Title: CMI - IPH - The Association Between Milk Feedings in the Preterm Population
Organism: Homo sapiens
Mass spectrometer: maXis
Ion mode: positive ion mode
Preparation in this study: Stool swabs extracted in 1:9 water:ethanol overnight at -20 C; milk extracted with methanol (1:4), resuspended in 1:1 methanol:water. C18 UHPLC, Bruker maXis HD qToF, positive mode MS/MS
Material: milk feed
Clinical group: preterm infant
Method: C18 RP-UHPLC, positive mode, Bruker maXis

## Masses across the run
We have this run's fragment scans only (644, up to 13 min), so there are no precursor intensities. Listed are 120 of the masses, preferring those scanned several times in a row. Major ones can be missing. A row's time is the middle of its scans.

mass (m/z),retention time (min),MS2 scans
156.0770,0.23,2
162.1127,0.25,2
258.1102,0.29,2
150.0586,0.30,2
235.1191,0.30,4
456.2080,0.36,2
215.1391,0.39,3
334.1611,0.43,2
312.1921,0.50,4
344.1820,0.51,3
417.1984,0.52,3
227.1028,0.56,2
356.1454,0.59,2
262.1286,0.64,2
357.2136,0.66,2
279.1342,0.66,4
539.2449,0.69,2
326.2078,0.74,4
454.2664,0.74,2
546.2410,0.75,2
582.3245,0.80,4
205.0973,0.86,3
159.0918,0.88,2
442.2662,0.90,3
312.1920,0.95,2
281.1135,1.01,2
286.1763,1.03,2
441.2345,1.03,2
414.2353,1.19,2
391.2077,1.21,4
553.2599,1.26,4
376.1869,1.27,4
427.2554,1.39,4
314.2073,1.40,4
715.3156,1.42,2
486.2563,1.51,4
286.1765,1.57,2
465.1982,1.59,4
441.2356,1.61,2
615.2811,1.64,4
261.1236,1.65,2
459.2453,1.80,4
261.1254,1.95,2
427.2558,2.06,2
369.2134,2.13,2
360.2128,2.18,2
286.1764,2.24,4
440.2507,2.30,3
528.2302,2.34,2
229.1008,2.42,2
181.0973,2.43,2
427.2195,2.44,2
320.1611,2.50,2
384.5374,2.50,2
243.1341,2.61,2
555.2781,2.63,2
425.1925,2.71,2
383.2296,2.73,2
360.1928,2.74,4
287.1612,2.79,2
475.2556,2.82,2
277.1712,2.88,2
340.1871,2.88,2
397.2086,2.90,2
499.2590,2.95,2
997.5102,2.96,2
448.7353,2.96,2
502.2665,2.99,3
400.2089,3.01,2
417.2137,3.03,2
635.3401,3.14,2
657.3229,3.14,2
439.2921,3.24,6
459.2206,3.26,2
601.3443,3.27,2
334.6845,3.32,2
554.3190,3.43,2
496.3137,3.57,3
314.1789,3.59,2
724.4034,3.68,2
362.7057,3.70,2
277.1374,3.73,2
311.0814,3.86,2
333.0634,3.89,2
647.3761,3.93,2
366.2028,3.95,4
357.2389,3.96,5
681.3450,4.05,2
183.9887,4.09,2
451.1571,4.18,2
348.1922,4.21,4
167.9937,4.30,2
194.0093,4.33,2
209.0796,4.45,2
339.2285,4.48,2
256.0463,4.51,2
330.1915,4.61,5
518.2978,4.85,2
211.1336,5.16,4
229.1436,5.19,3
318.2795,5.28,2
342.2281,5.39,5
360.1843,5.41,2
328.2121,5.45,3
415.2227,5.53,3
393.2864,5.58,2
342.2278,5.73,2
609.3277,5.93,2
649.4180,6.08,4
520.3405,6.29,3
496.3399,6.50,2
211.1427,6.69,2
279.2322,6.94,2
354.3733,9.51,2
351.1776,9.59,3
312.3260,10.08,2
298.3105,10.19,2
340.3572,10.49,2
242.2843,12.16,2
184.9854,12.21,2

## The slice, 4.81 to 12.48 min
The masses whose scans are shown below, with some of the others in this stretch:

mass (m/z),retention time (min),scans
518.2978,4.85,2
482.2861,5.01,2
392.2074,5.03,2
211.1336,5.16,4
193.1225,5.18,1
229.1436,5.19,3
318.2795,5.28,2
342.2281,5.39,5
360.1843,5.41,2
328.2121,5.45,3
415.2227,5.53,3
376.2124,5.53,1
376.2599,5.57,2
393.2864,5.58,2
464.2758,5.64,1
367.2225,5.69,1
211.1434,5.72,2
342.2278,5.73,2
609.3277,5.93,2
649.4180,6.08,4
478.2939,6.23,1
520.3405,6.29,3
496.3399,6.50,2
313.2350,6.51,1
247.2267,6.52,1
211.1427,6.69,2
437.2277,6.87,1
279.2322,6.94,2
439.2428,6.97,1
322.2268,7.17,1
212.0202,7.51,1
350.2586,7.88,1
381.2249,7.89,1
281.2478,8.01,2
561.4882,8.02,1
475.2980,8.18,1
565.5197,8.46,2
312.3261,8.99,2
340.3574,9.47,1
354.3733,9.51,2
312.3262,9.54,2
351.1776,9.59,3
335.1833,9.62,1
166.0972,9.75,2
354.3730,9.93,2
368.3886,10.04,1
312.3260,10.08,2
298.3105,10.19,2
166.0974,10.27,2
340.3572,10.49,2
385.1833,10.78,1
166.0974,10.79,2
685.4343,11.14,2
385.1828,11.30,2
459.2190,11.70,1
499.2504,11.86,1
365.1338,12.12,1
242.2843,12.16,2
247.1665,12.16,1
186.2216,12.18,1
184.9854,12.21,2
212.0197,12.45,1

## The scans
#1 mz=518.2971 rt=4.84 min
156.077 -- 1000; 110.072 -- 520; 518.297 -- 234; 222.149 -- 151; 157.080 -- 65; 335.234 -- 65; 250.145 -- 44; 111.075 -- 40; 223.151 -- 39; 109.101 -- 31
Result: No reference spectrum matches. No formula scored well. By mass alone: 156.077 C6H10N3O2+, 110.072 C5H8N3+. Commonly read as 110.072 (histidine immonium), though other structures fit.

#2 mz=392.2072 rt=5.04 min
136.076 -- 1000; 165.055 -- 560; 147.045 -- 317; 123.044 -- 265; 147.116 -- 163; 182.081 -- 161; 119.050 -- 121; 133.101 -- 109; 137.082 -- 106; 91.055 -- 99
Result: Ion C21H30NO6+, likely [M+H]+ of C21H29NO6; structure open. Confidence 0.80. Likely class: Carboxylic acids and derivatives.
Peak assignments: 91.055 C7H7+; 119.050 C8H7O+; 123.044 C7H7O2+; 133.101 C10H13+; 136.076 C8H10NO+; 147.045 C9H7O2+; 165.055 C9H9O3+; 182.081 C9H12NO3+

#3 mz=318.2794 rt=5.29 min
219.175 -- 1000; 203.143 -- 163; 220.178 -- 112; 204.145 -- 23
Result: Ion formula C21H36NO+; adduct and structure open. Confidence 1.00.
Peak assignments: 203.143 C14H19O+; 219.175 C15H23O+ loss of C6H13N

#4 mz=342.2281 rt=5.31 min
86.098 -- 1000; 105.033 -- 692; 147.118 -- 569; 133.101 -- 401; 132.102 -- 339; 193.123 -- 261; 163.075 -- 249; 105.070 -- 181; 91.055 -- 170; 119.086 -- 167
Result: Ion C18H32NO5+, likely [M+H]+ of C18H31NO5; structure open. Confidence 0.94.
Peak assignments: 86.098 C5H12N+; 91.055 C7H7+; 105.033 C7H5O+; 105.070 C8H9+; 119.086 C9H11+; 132.102 C6H14NO2+; 133.101 C10H13+; 147.118 C11H15+; 163.075 C10H11O2+; 193.123 C12H17O2+

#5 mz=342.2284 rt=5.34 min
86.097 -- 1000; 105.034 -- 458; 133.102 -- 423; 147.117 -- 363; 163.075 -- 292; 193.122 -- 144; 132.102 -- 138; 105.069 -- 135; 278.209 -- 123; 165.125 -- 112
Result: Ion C18H32NO5+, likely [M+H]+ of C18H31NO5; structure open. Confidence 0.93. Likely class: Carboxylic acids and derivatives.
Peak assignments: 86.097 C5H12N+; 105.034 C7H5O+; 105.069 C8H9+; 132.102 C6H14NO2+; 133.102 C10H13+; 147.117 C11H15+; 163.075 C10H11O2+; 193.122 C12H17O2+

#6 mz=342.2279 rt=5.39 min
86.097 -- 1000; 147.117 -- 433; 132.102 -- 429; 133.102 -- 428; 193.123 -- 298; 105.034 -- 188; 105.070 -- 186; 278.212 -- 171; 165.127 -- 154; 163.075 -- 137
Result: Ion C18H32NO5+, likely [M+H]+ of C18H31NO5; structure open. Confidence 0.95. Likely class: Carboxylic acids and derivatives.
Peak assignments: 86.097 C5H12N+; 105.034 C7H5O+; 105.070 C8H9+; 132.102 C6H14NO2+; 133.102 C10H13+; 147.117 C11H15+; 165.127 C11H17O+; 193.123 C12H17O2+; 278.212 C17H28NO2+ loss of CH2O2 + H2O

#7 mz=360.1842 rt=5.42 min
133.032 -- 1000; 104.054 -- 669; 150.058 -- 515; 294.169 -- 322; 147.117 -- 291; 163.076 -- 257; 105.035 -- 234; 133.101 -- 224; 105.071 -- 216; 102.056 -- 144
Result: Ion C17H30NO5S+, likely [M+H]+ of C17H29NO5S; structure open. Confidence 0.98. Likely class: Carboxylic acids and derivatives.
Peak assignments: 102.056 C4H8NO2+; 104.054 C4H10NS+; 105.035 C7H5O+; 105.071 C8H9+; 133.032 C5H9O2S+; 133.101 C10H13+; 147.117 C11H15+; 150.058 C5H12NO2S+; 163.076 C10H11O2+

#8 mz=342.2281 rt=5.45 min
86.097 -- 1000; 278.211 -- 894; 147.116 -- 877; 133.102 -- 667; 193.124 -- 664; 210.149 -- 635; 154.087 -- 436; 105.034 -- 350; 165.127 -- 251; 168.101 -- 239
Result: Ion C18H32NO5+, likely [M+H]+ of C18H31NO5; structure open. Confidence 0.95. Likely class: Carboxylic acids and derivatives.
Peak assignments: 86.097 C5H12N+; 105.034 C7H5O+; 133.102 C10H13+; 147.116 C11H15+; 154.087 C8H12NO2+; 165.127 C11H17O+; 193.124 C12H17O2+; 210.149 C12H20NO2+; 278.211 C17H28NO2+ loss of CH2O2 + H2O

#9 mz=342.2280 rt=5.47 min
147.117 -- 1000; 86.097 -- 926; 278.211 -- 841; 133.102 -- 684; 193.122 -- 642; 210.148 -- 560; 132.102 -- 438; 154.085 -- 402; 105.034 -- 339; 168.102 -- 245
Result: Ion C18H32NO5+, likely [M+H]+ of C18H31NO5; structure open. Confidence 0.95. Likely class: Carboxylic acids and derivatives.
Peak assignments: 86.097 C5H12N+; 105.034 C7H5O+; 132.102 C6H14NO2+; 133.102 C10H13+; 147.117 C11H15+; 168.102 C9H14NO2+; 193.122 C12H17O2+; 210.148 C12H20NO2+

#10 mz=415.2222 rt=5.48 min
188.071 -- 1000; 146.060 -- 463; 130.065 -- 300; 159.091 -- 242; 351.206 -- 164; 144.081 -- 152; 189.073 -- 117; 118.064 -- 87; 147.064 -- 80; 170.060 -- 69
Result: Ion C23H31N2O5+, likely [M+H]+ of C23H30N2O5; structure open. Confidence 0.97. Likely class: Carboxylic acids and derivatives.
Peak assignments: 118.064 C8H8N+; 130.065 C9H8N+; 144.081 C10H10N+; 146.060 C9H8NO+; 159.091 C10H11N2+; 170.060 C11H8NO+; 188.071 C11H10NO2+

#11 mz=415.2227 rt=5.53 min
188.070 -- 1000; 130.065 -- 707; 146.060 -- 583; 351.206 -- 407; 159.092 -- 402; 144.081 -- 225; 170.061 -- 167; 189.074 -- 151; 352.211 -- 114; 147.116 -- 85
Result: Ion C23H31N2O5+, likely [M+H]+ of C23H30N2O5; structure open. Confidence 0.97. Likely class: Carboxylic acids and derivatives.
Peak assignments: 130.065 C9H8N+; 144.081 C10H10N+; 146.060 C9H8NO+; 147.116 C11H15+; 159.092 C10H11N2+; 170.061 C11H8NO+; 188.070 C11H10NO2+; 351.206 C22H27N2O2+ loss of CH2O2 + H2O

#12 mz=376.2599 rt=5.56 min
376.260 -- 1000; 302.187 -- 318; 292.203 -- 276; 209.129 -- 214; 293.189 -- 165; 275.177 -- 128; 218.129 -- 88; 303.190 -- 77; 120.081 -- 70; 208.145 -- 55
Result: Ion formula C21H34N3O3+; adduct and structure open. Confidence 0.94. Likely class: Benzene and substituted derivatives.
Peak assignments: 120.081 C8H10N+; 208.145 C11H18N3O+; 209.129 C11H17N2O2+; 218.129 C12H16N3O+; 275.177 C16H23N2O2+; 292.203 C16H26N3O2+ loss of C5H8O; 293.189 C19H23N3+•; 302.187 C17H24N3O2+ loss of C4H10O; 376.260 precursor

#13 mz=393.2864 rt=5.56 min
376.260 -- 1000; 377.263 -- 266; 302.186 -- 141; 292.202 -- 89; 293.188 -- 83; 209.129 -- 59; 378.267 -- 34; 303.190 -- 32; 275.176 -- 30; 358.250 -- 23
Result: Tentatively CC(C)(C)C(=O)Nc1cc(NC(=O)C(C)(C)C)cc(NC(=O)C(C)(C)C)c1 (C21H33N3O3, [M+NH4]+). Confidence 0.67. Likely class: Benzene and substituted derivatives.
Candidates for C21H33N3O3 [M+NH4]+, with the chance of each: CC(C)(C)C(=O)Nc1cc(NC(=O)C(C)(C)C)cc(NC(=O)C(C)(C)C)c1: 67%; N-[3,5-bis(2-methylbutanoylamino)phenyl]-2-methylbutanamide, CCC(C)C(=O)Nc1cc(NC(=O)C(C)CC)cc(NC(=O)C(C)CC)c1: 5%; other: 28%
Peak assignments: 209.129 C11H17N2O2+; 292.202 C16H26N3O2+; 376.260 C21H34N3O3+ loss of NH3

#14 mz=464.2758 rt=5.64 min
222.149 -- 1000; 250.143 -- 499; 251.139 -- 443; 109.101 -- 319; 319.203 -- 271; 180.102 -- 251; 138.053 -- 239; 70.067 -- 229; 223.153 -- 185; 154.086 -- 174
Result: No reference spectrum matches. No formula scored well. By mass alone: 154.086 C8H12NO2+.

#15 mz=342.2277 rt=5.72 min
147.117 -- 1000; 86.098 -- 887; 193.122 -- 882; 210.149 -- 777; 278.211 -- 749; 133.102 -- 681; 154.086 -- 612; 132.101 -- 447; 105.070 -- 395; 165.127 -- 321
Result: Ion C18H32NO5+, likely [M+H]+ of C18H31NO5; structure open. Confidence 0.95. Likely class: Carboxylic acids and derivatives.
Peak assignments: 86.098 C5H12N+; 105.070 C8H9+; 132.101 C6H14NO2+; 133.102 C10H13+; 147.117 C11H15+; 154.086 C8H12NO2+; 165.127 C11H17O+; 193.122 C12H17O2+; 210.149 C12H20NO2+

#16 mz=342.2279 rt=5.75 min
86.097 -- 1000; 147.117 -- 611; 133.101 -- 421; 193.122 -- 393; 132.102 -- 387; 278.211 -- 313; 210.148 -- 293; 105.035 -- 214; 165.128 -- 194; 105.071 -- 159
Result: Ion C18H32NO5+, likely [M+H]+ of C18H31NO5; structure open. Confidence 0.95. Likely class: Carboxylic acids and derivatives.
Peak assignments: 86.097 C5H12N+; 105.071 C8H9+; 132.102 C6H14NO2+; 133.101 C10H13+; 147.117 C11H15+; 165.128 C11H17O+; 193.122 C12H17O2+; 278.211 C17H28NO2+ loss of CH2O2 + H2O

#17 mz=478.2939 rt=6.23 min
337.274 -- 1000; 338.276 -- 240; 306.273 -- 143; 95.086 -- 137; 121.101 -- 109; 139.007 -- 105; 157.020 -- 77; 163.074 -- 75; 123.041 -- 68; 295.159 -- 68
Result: [M+H]+ of LPE 18:2, C23H44NO7P (rule-based lipid annotation).
Peak assignments: 95.086 C7H11+; 121.101 C9H13+; 337.274 C21H37O3+

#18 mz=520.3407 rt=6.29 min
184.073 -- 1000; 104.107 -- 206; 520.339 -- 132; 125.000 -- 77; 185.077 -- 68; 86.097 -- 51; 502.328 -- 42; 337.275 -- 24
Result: [M+H]+ of LPC 18:2, C26H50NO7P (rule-based lipid annotation).
Peak assignments: 86.097 C5H12N+; 104.107 C5H14NO+; 125.000 C2H6O4P+; 184.073 C5H15NO4P+; 520.339 precursor

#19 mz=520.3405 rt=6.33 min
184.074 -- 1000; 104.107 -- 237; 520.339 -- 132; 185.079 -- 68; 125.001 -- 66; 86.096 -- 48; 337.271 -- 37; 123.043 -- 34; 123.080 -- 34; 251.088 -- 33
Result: lysophosphatidylcholine; LPC 18:2; C26H50NO7P; [M+H]+.
Peak assignments: 86.096 C5H12N+; 104.107 C5H14NO+; 184.074 C5H15NO4P+; 520.339 precursor

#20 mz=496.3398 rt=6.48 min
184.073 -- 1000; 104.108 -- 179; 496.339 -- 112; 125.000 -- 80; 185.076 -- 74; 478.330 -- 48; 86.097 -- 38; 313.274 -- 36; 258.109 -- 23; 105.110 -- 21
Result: Level 3: LPC 16:0 | C24H50NO7P | [M+H]+. The spectrum gives chain length, not branching or attachment site.
Peak assignments: 104.108 C5H14NO+; 125.000 C2H6O4P+; 184.073 C5H15NO4P+; 478.330 C24H49NO6P+ loss of H2O; 496.339 precursor

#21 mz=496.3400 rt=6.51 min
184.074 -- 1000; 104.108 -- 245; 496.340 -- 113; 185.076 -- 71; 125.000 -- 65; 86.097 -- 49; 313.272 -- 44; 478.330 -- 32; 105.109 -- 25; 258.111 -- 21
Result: [M+H]+ of LPC 16:0, C24H50NO7P (rule-based lipid annotation).
Peak assignments: 86.097 C5H12N+; 104.108 C5H14NO+; 125.000 C2H6O4P+; 184.074 C5H15NO4P+; 496.340 precursor

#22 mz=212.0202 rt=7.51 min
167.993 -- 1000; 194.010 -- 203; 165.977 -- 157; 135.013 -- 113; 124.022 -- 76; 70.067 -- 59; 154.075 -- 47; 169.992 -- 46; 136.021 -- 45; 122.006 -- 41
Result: Best ion formula, uncertain: C9H10NOS2+. This spectrum alone may not be enough to confirm it.

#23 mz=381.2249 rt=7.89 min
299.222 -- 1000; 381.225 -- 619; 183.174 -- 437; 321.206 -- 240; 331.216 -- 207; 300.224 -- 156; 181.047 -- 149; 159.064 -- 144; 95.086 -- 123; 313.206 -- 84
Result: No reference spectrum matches. No formula scored well. By mass alone: 95.086 C7H11+.

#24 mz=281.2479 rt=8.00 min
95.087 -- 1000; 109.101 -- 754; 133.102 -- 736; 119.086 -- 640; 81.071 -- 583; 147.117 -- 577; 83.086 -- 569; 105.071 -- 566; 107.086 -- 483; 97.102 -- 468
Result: Ion formula C18H33O2+; adduct and structure open. Confidence 1.00.
Peak assignments: 81.071 C6H9+; 83.086 C6H11+; 95.087 C7H11+; 97.102 C7H13+; 105.071 C8H9+; 107.086 C8H11+; 109.101 C8H13+; 119.086 C9H11+; 133.102 C10H13+; 147.117 C11H15+

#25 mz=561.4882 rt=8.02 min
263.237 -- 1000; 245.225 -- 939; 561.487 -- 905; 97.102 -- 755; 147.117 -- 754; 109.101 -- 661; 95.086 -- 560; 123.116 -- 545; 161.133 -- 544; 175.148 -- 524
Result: Ion formula C36H65O4+; adduct and structure open. Confidence 1.00. Likely class: Fatty Acyls.
Peak assignments: 95.086 C7H11+; 97.102 C7H13+; 109.101 C8H13+; 123.116 C9H15+; 147.117 C11H15+; 161.133 C12H17+; 175.148 C13H19+; 561.487 precursor

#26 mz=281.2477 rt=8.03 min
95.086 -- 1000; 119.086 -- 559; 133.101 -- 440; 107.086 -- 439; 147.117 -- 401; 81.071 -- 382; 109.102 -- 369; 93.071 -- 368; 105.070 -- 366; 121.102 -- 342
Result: Ion formula C18H33O2+; adduct and structure open. Confidence 1.00. Likely class: Fatty Acyls.
Peak assignments: 81.071 C6H9+; 95.086 C7H11+; 105.070 C8H9+; 107.086 C8H11+; 109.102 C8H13+; 119.086 C9H11+; 121.102 C9H13+; 133.101 C10H13+; 147.117 C11H15+

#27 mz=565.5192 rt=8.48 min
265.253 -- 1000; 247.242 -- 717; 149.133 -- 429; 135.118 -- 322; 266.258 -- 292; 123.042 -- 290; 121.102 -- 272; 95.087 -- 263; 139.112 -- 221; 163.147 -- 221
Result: Ion formula C36H69O4+; adduct and structure open. Confidence 1.00. Likely class: Fatty Acyls.
Peak assignments: 95.087 C7H11+; 135.118 C10H15+; 139.112 C9H15O+; 149.133 C11H17+; 247.242 C18H31+; 265.253 C18H33O+

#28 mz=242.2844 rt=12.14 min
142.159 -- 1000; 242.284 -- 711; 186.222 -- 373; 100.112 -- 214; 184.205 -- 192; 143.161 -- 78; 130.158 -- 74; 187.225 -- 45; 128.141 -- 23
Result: Best structure, with high confidence: Tetrabutylammonium, CCCC[N+](CCCC)(CCCC)CCCC (C16H36N, [M]+). Confidence 0.97. Likely class: Organonitrogen compounds.
Candidates for C16H36N [M]+, with the chance of each: Tetrabutylammonium, CCCC[N+](CCCC)(CCCC)CCCC: 97%; other: 3%
Peak assignments: 100.112 C6H14N+; 142.159 C9H20N+; 186.222 C12H28N+ loss of C4H8; 242.284 precursor

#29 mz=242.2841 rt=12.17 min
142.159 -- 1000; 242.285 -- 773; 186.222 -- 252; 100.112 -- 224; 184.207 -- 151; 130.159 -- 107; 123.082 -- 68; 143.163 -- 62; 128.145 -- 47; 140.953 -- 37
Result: Best structure, with high confidence: Tetrabutylammonium, CCCC[N+](CCCC)(CCCC)CCCC (C16H36N, [M]+). Confidence 0.97. Likely class: Organonitrogen compounds.
Candidates for C16H36N [M]+, with the chance of each: Tetrabutylammonium, CCCC[N+](CCCC)(CCCC)CCCC: 97%; other: 3%
Peak assignments: 100.112 C6H14N+; 128.145 C8H18N+; 130.159 C8H20N+; 142.159 C9H20N+; 186.222 C12H28N+ loss of C4H8; 242.285 precursor

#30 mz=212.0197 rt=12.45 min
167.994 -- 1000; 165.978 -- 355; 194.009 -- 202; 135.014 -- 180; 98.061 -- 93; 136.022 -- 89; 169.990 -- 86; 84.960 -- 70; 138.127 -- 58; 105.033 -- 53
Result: [M+H]+ of C9H9NOS2; a weak lead is 2-(1,3-benzothiazol-2-ylsulfanyl)ethanol, OCCSc1nc2ccccc2s1 or something close to it. Confidence 0.52. Likely class: Benzothiazoles.
Candidates for C9H9NOS2 [M+H]+, with the chance of each: 2-(1,3-benzothiazol-2-ylsulfanyl)ethanol, OCCSc1nc2ccccc2s1: 41%; 1-(1,3-benzothiazol-2-ylsulfanyl)ethanol, CC(O)Sc1nc2ccccc2s1: 3%; 2-(2,1-benzothiazol-3-ylsulfanyl)ethanol, OCCSc1snc2ccccc12: 3%; other: 53%
Peak assignments: 98.061 C5H8NO+; 105.033 C7H5O+; 135.014 C7H5NS+•; 136.022 C7H6NS+ loss of C2H4OS; 165.978 C7H4NS2+ loss of C2H6O; 167.994 C7H6NS2+ loss of C2H4O; 194.009 C9H8NS2+ loss of H2O

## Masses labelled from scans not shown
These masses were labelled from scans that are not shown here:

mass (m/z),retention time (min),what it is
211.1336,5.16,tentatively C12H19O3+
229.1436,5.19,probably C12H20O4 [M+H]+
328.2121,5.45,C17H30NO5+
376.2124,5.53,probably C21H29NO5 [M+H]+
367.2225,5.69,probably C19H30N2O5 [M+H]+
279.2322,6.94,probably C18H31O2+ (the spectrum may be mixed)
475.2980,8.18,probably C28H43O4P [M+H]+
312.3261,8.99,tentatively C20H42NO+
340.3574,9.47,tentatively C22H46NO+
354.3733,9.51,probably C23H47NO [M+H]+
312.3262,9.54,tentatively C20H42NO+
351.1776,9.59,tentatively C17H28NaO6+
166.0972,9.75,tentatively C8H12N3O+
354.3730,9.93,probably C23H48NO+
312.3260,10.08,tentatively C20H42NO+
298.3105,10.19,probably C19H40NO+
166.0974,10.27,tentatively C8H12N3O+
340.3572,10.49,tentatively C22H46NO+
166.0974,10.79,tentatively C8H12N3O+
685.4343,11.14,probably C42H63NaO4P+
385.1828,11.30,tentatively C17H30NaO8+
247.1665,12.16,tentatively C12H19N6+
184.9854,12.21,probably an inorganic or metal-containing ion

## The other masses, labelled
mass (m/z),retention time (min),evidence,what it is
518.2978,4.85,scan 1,unlabelled
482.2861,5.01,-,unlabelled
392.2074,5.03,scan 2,probably C21H29NO6 [M+H]+
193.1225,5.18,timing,probably [M+H-2H2O]+ of the molecule that gives 229.1436 (C12H20O4)
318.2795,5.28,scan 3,C21H36NO+
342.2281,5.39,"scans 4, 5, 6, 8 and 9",probably C18H31NO5 [M+H]+
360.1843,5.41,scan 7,probably C17H29NO5S [M+H]+
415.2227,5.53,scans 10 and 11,probably C23H30N2O5 [M+H]+
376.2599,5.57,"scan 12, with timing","probably [M+H]+ of the molecule that gives 393.2864 (C21H33N3O3), usually a lab contaminant"
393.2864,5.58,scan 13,"tentatively CC(C)(C)C(=O)Nc1cc(NC(=O)C(C)(C)C)cc(NC(=O)C(C)(C)C)c1, C21H33N3O3 [M+NH4]+, usually a lab contaminant"
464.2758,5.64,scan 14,unlabelled
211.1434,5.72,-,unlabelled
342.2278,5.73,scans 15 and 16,probably C18H31NO5 [M+H]+
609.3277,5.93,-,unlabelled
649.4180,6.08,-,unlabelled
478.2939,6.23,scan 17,"LPE 18:2, C23H44NO7P [M+H]+"
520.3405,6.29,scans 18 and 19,"LPC 18:2, C26H50NO7P [M+H]+"
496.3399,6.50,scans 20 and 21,"LPC 16:0, C24H50NO7P [M+H]+"
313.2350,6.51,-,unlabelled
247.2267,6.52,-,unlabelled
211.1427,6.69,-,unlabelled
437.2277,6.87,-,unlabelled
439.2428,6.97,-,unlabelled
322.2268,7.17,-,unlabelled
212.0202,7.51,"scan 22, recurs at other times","tentatively C9H10NOS2+ (perhaps background, or a peak's tail)"
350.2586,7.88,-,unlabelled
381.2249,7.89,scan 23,unlabelled
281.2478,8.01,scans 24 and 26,C18H33O2+
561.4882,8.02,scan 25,C36H65O4+
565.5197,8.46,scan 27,C36H69O4+
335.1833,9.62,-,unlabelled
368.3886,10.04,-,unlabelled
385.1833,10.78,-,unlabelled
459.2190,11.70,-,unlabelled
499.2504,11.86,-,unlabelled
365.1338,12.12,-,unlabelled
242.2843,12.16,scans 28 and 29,"Tetrabutylammonium, C16H36N [M]+, usually a lab contaminant"
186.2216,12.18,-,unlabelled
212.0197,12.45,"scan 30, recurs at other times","tentatively 2-(1,3-benzothiazol-2-ylsulfanyl)ethanol or an isomer, C9H9NOS2 [M+H]+, usually a lab contaminant (perhaps background, or a peak's tail)"

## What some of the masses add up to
- At 5.19 min, 2 masses probably come from one molecule, C12H20O4: 229.1436 [M+H]+ and 193.1225 [M+H-2H2O]+.
- At 5.58 min, 2 masses probably come from one molecule, tentatively CC(C)(C)C(=O)Nc1cc(NC(=O)C(C)(C)C)cc(NC(=O)C(C)(C)C)c1 (C21H33N3O3), usually a lab contaminant: 393.2864 [M+NH4]+ and 376.2599 [M+H]+.